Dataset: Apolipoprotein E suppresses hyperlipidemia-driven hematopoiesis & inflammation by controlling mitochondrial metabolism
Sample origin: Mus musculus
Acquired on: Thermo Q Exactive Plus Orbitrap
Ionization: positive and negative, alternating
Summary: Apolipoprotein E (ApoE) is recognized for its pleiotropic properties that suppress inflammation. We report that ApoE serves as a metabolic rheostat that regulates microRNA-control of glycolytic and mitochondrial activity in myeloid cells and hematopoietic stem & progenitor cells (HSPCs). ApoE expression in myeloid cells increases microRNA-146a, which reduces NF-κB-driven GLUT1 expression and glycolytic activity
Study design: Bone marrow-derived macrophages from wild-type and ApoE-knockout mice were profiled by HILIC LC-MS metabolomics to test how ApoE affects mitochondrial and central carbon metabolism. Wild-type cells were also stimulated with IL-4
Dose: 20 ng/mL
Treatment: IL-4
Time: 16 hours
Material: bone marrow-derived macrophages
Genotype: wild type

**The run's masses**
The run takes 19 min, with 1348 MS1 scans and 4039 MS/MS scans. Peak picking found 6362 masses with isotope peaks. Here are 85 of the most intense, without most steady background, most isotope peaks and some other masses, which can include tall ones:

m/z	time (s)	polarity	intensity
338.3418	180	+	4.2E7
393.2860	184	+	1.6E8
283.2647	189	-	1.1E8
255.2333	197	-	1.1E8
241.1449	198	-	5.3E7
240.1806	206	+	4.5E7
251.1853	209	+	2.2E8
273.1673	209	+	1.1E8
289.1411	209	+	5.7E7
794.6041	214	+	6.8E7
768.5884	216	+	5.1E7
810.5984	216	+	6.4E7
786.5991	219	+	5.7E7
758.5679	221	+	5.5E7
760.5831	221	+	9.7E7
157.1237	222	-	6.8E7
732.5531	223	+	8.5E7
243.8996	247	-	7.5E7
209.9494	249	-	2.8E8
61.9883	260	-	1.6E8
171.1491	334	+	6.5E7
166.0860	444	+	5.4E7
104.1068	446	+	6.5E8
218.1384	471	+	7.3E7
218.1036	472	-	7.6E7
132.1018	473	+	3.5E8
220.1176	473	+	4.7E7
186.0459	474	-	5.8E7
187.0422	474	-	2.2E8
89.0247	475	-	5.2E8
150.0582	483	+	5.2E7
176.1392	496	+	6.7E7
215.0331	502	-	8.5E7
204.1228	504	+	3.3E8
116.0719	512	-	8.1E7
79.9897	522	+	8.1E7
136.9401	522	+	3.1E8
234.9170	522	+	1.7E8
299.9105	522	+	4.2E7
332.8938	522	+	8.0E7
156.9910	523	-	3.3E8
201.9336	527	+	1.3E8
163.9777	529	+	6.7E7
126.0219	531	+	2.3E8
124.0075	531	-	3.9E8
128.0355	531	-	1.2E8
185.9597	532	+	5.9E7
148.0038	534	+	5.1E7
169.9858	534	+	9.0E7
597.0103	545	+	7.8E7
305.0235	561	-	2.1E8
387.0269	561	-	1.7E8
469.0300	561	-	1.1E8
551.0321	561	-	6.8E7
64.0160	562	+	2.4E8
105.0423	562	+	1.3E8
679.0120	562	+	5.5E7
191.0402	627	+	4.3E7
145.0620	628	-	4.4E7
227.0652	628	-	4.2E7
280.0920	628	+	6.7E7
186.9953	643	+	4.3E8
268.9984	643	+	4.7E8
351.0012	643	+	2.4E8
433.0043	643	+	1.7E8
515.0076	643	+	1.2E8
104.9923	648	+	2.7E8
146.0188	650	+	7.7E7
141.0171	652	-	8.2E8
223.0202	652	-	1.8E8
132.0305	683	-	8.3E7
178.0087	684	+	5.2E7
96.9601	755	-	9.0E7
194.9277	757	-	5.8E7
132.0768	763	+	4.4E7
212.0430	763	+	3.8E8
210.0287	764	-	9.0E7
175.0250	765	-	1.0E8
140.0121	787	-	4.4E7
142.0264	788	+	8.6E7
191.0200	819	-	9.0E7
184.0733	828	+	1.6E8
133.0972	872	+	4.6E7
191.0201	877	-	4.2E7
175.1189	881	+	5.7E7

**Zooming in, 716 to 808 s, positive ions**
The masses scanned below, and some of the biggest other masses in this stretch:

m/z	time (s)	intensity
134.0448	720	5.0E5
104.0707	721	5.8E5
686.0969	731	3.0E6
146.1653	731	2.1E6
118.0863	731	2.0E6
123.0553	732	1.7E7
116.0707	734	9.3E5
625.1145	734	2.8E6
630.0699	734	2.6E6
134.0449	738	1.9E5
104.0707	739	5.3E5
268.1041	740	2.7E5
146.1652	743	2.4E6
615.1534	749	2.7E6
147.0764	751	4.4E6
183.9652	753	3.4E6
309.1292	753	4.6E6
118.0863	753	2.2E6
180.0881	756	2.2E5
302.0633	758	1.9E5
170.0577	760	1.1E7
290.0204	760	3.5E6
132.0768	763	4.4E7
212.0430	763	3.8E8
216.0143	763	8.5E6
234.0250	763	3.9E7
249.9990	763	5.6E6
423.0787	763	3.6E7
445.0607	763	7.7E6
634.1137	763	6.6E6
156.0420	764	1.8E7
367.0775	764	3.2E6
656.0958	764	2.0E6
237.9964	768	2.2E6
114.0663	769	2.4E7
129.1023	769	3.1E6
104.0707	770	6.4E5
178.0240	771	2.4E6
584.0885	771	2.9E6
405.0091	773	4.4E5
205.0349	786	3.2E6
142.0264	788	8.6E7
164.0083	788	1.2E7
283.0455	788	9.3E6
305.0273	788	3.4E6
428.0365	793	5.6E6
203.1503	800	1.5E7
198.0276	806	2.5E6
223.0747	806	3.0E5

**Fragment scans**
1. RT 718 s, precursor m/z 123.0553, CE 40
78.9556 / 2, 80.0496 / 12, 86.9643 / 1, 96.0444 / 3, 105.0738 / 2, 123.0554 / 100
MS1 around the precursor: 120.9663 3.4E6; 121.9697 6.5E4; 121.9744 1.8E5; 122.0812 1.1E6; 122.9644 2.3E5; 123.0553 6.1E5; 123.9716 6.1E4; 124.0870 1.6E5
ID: C6H7N2O+; most likely C6H6N2O as [M+H]+. No structure assigned. (p = 0.95).
Peak formulas, by exact mass:
- m/z 123.0554 precursor
- m/z 96.0444 C5H6NO+
- m/z 80.0496 C5H6N+

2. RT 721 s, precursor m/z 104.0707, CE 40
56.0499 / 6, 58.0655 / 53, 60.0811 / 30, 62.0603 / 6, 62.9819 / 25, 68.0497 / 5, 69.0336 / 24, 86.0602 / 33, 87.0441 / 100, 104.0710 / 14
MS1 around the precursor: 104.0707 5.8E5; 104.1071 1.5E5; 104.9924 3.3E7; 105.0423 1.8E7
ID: C4H10NO2+; most likely C4H9NO2 as [M+H]+. No structure assigned. (p = 0.87).
Peak formulas, by exact mass:
- m/z 104.0710 precursor
- m/z 87.0441 C4H7O2+
- m/z 86.0602 C4H8NO+
- m/z 69.0336 C4H5O+
- m/z 68.0497 C4H6N+
- m/z 62.0603 C2H8NO+
- m/z 60.0811 C3H10N+
- m/z 58.0655 C3H8N+
- m/z 56.0499 C3H6N+

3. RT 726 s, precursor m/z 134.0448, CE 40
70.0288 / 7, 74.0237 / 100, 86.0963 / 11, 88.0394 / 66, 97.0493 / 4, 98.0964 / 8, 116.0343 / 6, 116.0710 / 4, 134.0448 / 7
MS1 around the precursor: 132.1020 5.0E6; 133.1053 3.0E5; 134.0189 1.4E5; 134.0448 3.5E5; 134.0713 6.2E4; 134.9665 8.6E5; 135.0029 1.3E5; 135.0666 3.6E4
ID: Aspartic acid, NC(CC(=O)O)C(=O)O; C4H7NO4, [M+H]+. No standard was run. (p = 0.95). Likely class: Carboxylic acids and derivatives.
Peak formulas, by exact mass:
- m/z 134.0448 precursor
- m/z 116.0343 C4H6NO3+
- m/z 88.0394 C3H6NO2+
- m/z 74.0237 C2H4NO2+
- m/z 70.0288 C3H4NO+
Chance of each structure for C4H7NO4 [M+H]+:
- Aspartic acid, NC(CC(=O)O)C(=O)O 0.95
- not listed 0.05

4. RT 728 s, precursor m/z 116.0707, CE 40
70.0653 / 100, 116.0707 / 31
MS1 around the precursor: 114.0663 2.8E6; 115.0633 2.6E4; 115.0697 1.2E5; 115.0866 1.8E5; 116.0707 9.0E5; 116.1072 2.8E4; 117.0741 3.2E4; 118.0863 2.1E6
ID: C5H10NO2+; most likely C5H9NO2 as [M+H]+. No structure assigned. (p = 0.97). Likely class: Carboxylic acids and derivatives.
Peak formulas, by exact mass:
- m/z 116.0707 precursor
- m/z 70.0653 C4H8N+
Chance of each structure for C5H9NO2 [M+H]+:
- Proline, O=C(O)C1CCCN1 0.37
- 2-(prop-1-enylamino)acetic acid, CC=CNCC(=O)O 0.07
- not listed 0.56

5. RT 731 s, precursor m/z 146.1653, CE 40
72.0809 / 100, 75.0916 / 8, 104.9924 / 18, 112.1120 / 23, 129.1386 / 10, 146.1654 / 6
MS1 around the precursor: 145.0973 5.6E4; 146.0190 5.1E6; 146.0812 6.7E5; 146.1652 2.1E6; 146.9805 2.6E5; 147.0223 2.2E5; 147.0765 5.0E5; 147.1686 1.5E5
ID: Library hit: spermidine; C7H19N3; [M+H]+; NCCCCNCCCN. Compound class: Organic nitrogen compounds > Organonitrogen compounds.
Peak formulas, by exact mass:
- m/z 146.1654 precursor
- m/z 129.1386 C7H17N2+
- m/z 75.0916 C3H11N2+
- m/z 72.0809 C4H10N+ (*CCCCN)

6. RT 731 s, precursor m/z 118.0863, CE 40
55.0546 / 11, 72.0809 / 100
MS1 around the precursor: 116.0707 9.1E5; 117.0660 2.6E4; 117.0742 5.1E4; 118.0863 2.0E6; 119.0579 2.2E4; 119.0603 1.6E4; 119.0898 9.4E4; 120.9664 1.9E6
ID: The ion is C5H12NO2+. (p = 1.00). Likely class: Carboxylic acids and derivatives.
Peak formulas, by exact mass:
- m/z 72.0809 C4H10N+
- m/z 55.0546 C4H7+

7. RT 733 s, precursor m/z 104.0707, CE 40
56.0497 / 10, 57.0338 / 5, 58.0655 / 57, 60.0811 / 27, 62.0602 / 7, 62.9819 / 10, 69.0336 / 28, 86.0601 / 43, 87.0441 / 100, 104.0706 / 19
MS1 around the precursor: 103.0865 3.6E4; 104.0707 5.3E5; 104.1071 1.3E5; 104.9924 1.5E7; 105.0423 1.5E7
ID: C4H10NO2+; most likely C4H9NO2 as [M+H]+. No structure assigned. (p = 0.87).
Peak formulas, by exact mass:
- m/z 104.0706 precursor
- m/z 87.0441 C4H7O2+
- m/z 86.0601 C4H8NO+
- m/z 69.0336 C4H5O+
- m/z 62.0602 C2H8NO+
- m/z 60.0811 C3H10N+
- m/z 58.0655 C3H8N+
- m/z 57.0338 C3H5O+
- m/z 56.0497 C3H6N+

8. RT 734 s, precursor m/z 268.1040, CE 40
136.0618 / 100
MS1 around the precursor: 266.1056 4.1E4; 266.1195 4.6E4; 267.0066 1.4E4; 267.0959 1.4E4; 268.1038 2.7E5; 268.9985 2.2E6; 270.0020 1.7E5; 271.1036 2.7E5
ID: The ion is C10H14N5O4+. (p = 0.98).
Peak formulas, by exact mass:
- m/z 136.0618 C5H6N5+
Chance of each structure for C10H13N5O4 [M+H]+:
- Adenosine, Nc1ncnc2c1ncn2C1OC(CO)C(O)C1O 0.20
- 2-(hydroxymethyl)-5-(2-imino-1H-purin-9-yl)oxolane-3,4-diol, N=c1nc2c(c[nH]1)ncn2C1OC(CO)C(O)C1O 0.07
- not listed 0.73

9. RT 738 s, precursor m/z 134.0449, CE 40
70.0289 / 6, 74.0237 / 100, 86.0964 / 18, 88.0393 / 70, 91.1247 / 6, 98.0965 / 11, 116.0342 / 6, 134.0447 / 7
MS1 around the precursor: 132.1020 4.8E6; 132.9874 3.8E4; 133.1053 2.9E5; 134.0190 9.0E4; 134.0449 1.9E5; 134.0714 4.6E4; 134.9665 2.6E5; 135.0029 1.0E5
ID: Aspartic acid, NC(CC(=O)O)C(=O)O; C4H7NO4, [M+H]+. No standard was run. (p = 0.95). Likely class: Carboxylic acids and derivatives.
Peak formulas, by exact mass:
- m/z 134.0447 precursor
- m/z 116.0342 C4H6NO3+
- m/z 88.0393 C3H6NO2+
- m/z 74.0237 C2H4NO2+
- m/z 70.0289 C3H4NO+
Chance of each structure for C4H7NO4 [M+H]+:
- Aspartic acid, NC(CC(=O)O)C(=O)O 0.95
- not listed 0.05

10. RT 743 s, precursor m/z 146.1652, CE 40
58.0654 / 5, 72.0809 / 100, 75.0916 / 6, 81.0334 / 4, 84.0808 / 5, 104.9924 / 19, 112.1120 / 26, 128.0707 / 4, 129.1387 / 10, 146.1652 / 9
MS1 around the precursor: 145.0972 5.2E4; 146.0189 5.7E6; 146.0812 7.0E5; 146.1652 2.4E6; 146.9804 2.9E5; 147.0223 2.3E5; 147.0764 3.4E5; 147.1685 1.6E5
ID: spermidine, C7H19N3, [M+H]+, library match (level 2). SMILES NCCCCNCCCN. (Organonitrogen compounds).
Peak formulas, by exact mass:
- m/z 146.1652 precursor
- m/z 129.1387 C7H17N2+
- m/z 75.0916 C3H11N2+
- m/z 72.0809 C4H10N+ (*CCCCN)
- m/z 58.0654 C3H8N+

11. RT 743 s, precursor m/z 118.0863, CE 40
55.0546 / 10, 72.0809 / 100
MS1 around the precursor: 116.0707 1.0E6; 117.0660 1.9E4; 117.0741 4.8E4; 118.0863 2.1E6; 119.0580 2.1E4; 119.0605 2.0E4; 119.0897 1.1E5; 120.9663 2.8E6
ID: The ion is C5H12NO2+. (p = 1.00). Likely class: Carboxylic acids and derivatives.
Peak formulas, by exact mass:
- m/z 72.0809 C4H10N+
- m/z 55.0546 C4H7+

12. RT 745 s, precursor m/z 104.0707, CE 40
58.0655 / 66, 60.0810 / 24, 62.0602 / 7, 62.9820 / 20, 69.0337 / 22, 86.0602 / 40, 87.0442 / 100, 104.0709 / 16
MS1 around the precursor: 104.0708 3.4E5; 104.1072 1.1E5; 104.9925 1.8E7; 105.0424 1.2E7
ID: C4H10NO2+; most likely C4H9NO2 as [M+H]+. No structure assigned. (p = 0.87).
Peak formulas, by exact mass:
- m/z 104.0709 precursor
- m/z 87.0442 C4H7O2+
- m/z 86.0602 C4H8NO+
- m/z 69.0337 C4H5O+
- m/z 62.0602 C2H8NO+
- m/z 60.0810 C3H10N+
- m/z 58.0655 C3H8N+

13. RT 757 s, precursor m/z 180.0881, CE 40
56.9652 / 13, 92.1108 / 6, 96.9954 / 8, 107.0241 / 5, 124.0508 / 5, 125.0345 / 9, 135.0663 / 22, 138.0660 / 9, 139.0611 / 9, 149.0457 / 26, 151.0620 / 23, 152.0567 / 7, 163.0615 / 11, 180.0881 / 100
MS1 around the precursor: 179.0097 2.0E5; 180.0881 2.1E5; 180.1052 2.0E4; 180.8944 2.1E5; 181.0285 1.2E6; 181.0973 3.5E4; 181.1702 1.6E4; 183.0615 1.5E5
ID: The ion is C7H10N5O+. (p = 0.93).
Peak formulas, by exact mass:
- m/z 180.0881 precursor
- m/z 163.0615 C7H7N4O+
- m/z 152.0567 C5H6N5O+
- m/z 151.0620 C6H7N4O+
- m/z 149.0457 C6H5N4O+
- m/z 139.0611 C5H7N4O+
- m/z 138.0660 C6H8N3O+
- m/z 135.0663 C6H7N4+
- m/z 124.0508 C5H6N3O+
- m/z 107.0241 C5H3N2O+

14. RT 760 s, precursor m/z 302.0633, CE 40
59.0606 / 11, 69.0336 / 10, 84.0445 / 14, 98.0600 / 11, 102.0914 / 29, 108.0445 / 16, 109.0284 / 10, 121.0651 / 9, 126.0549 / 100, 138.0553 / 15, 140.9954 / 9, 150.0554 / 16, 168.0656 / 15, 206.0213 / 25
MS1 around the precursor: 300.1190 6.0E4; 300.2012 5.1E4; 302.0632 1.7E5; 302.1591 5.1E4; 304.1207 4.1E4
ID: Tentatively N-Acetyl-D-Glucosamine 6-Phosphate, CC(=O)NC1C(O)OC(COP(=O)(O)O)C(O)C1O (C8H16NO9P, [M+H]+). (p = 0.68). Likely class: Organooxygen compounds.
Peak formulas, by exact mass:
- m/z 206.0213 C6H9NO5P+
- m/z 150.0554 C8H8NO2+
- m/z 140.9954 C2H6O5P+
- m/z 138.0553 C7H8NO2+
- m/z 126.0549 C6H8NO2+
- m/z 121.0651 C8H9O+
- m/z 109.0284 C6H5O2+
- m/z 108.0445 C6H6NO+
- m/z 102.0914 C5H12NO+
- m/z 98.0600 C5H8NO+
- m/z 84.0445 C4H6NO+
- m/z 69.0336 C4H5O+
Chance of each structure for C8H16NO9P [M+H]+:
- N-Acetyl-D-Glucosamine 6-Phosphate, CC(=O)NC1C(O)OC(COP(=O)(O)O)C(O)C1O 0.68
- CC(=O)NC(C=O)C(O)C(O)C(O)COP(=O)(O)O 0.03
- not listed 0.29

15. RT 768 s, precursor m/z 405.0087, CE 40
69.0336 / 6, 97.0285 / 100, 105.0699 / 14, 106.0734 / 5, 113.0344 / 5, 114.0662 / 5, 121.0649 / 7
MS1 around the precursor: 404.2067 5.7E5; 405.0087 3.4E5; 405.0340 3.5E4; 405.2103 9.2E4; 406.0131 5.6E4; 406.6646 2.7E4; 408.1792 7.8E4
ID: [M+H]+ of C9H14N2O12P2: Uridine 5'-diphosphate, O=c1ccn(C2OC(COP(=O)(O)OP(=O)(O)O)C(O)C2O)c(=O)[nH]1, or an isomer much like it. (p = 0.93). Likely class: Pyrimidine nucleotides.
Peak formulas, by exact mass:
- m/z 121.0649 C8H9O+
- m/z 113.0344 C4H5N2O2+
- m/z 105.0699 C8H9+
- m/z 97.0285 C5H5O2+
- m/z 69.0336 C4H5O+

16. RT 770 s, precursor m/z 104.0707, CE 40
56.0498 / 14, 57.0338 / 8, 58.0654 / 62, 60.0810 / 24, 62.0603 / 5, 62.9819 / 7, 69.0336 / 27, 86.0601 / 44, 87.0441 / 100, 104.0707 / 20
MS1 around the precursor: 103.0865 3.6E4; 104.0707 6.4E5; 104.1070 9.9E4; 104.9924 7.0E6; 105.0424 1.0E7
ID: [M+H]+ of C4H9NO2, probably gamma-Aminobutyric acid, NCCCC(=O)O. (p = 0.71).
Peak formulas, by exact mass:
- m/z 104.0707 precursor
- m/z 87.0441 C4H7O2+
- m/z 86.0601 C4H8NO+
- m/z 69.0336 C4H5O+
- m/z 62.0603 C2H8NO+
- m/z 60.0810 C3H10N+
- m/z 58.0654 C3H8N+
- m/z 57.0338 C3H5O+
- m/z 56.0498 C3H6N+
Chance of each structure for C4H9NO2 [M+H]+:
- gamma-Aminobutyric acid, NCCCC(=O)O 0.71
- not listed 0.29

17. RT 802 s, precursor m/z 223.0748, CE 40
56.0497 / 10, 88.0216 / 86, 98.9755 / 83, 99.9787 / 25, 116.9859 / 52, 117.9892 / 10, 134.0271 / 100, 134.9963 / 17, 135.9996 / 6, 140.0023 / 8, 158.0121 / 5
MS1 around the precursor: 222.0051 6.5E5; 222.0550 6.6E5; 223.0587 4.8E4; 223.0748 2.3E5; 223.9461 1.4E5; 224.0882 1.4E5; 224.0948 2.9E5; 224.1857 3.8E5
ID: Cystathionine, NC(CCSCC(N)C(=O)O)C(=O)O; C7H14N2O4S, [M+H]+. No standard was run. (p = 0.97). Likely class: Carboxylic acids and derivatives.
Peak formulas, by exact mass:
- m/z 134.0271 C4H8NO2S+
- m/z 98.9755 H3O4S+
- m/z 88.0216 C3H6NS+
- m/z 56.0497 C3H6N+
Chance of each structure for C7H14N2O4S [M+H]+:
- Cystathionine, NC(CCSCC(N)C(=O)O)C(=O)O 0.97
- not listed 0.03

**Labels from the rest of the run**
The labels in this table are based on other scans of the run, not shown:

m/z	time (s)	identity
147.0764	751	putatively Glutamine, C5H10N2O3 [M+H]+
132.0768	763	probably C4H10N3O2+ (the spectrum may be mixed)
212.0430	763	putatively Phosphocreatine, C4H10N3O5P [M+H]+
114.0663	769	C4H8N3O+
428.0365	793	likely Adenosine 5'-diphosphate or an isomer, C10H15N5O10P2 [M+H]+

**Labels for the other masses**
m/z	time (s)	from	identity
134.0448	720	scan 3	Aspartic acid, C4H7NO4 [M+H]+
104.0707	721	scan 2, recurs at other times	probably C4H9NO2 [M+H]+ (perhaps background, or a peak's tail)
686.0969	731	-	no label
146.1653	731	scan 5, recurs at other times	putatively spermidine, C7H19N3 [M+H]+ (perhaps background, or a peak's tail)
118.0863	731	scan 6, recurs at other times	C5H12NO2+ (perhaps background, or a peak's tail)
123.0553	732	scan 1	probably C6H6N2O [M+H]+
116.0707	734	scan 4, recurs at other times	probably C5H9NO2 [M+H]+ (perhaps background, or a peak's tail)
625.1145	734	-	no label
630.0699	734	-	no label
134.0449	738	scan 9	Aspartic acid, C4H7NO4 [M+H]+
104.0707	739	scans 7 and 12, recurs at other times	probably C4H9NO2 [M+H]+ (perhaps background, or a peak's tail)
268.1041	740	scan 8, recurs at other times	C10H14N5O4+ (perhaps background, or a peak's tail)
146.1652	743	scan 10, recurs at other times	putatively spermidine, C7H19N3 [M+H]+ (perhaps background, or a peak's tail)
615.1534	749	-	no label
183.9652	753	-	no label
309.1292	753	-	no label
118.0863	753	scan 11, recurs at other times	C5H12NO2+ (perhaps background, or a peak's tail)
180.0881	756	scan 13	C7H10N5O+
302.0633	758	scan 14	tentatively N-Acetyl-D-Glucosamine 6-Phosphate, C8H16NO9P [M+H]+
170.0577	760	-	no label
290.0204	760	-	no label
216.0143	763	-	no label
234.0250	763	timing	probably [M+Na]+ of the molecule that gives 212.0430 (putatively Phosphocreatine)
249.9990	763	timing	probably [M+K]+ of the molecule that gives 212.0430 (putatively Phosphocreatine)
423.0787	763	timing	probably [2M+H]+ of the molecule that gives 212.0430 (putatively Phosphocreatine)
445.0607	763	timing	probably [2M+Na]+ of the molecule that gives 212.0430 (putatively Phosphocreatine)
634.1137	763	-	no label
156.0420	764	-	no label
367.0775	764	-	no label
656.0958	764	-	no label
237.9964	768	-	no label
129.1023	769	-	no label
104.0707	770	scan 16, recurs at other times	likely gamma-Aminobutyric acid, C4H9NO2 [M+H]+ (perhaps background, or a peak's tail)
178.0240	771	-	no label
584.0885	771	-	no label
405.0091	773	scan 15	Uridine 5'-diphosphate or an isomer, C9H14N2O12P2 [M+H]+
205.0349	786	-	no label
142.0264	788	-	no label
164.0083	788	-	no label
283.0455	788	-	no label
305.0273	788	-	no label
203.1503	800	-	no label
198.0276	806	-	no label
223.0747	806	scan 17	Cystathionine, C7H14N2O4S [M+H]+

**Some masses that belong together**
- At 763 s, 5 masses probably come from one molecule, putatively Phosphocreatine (C4H10N3O5P): 212.0430 [M+H]+, 234.0250 [M+Na]+, 249.9990 [M+K]+, 423.0787 [2M+H]+ and 445.0607 [2M+Na]+.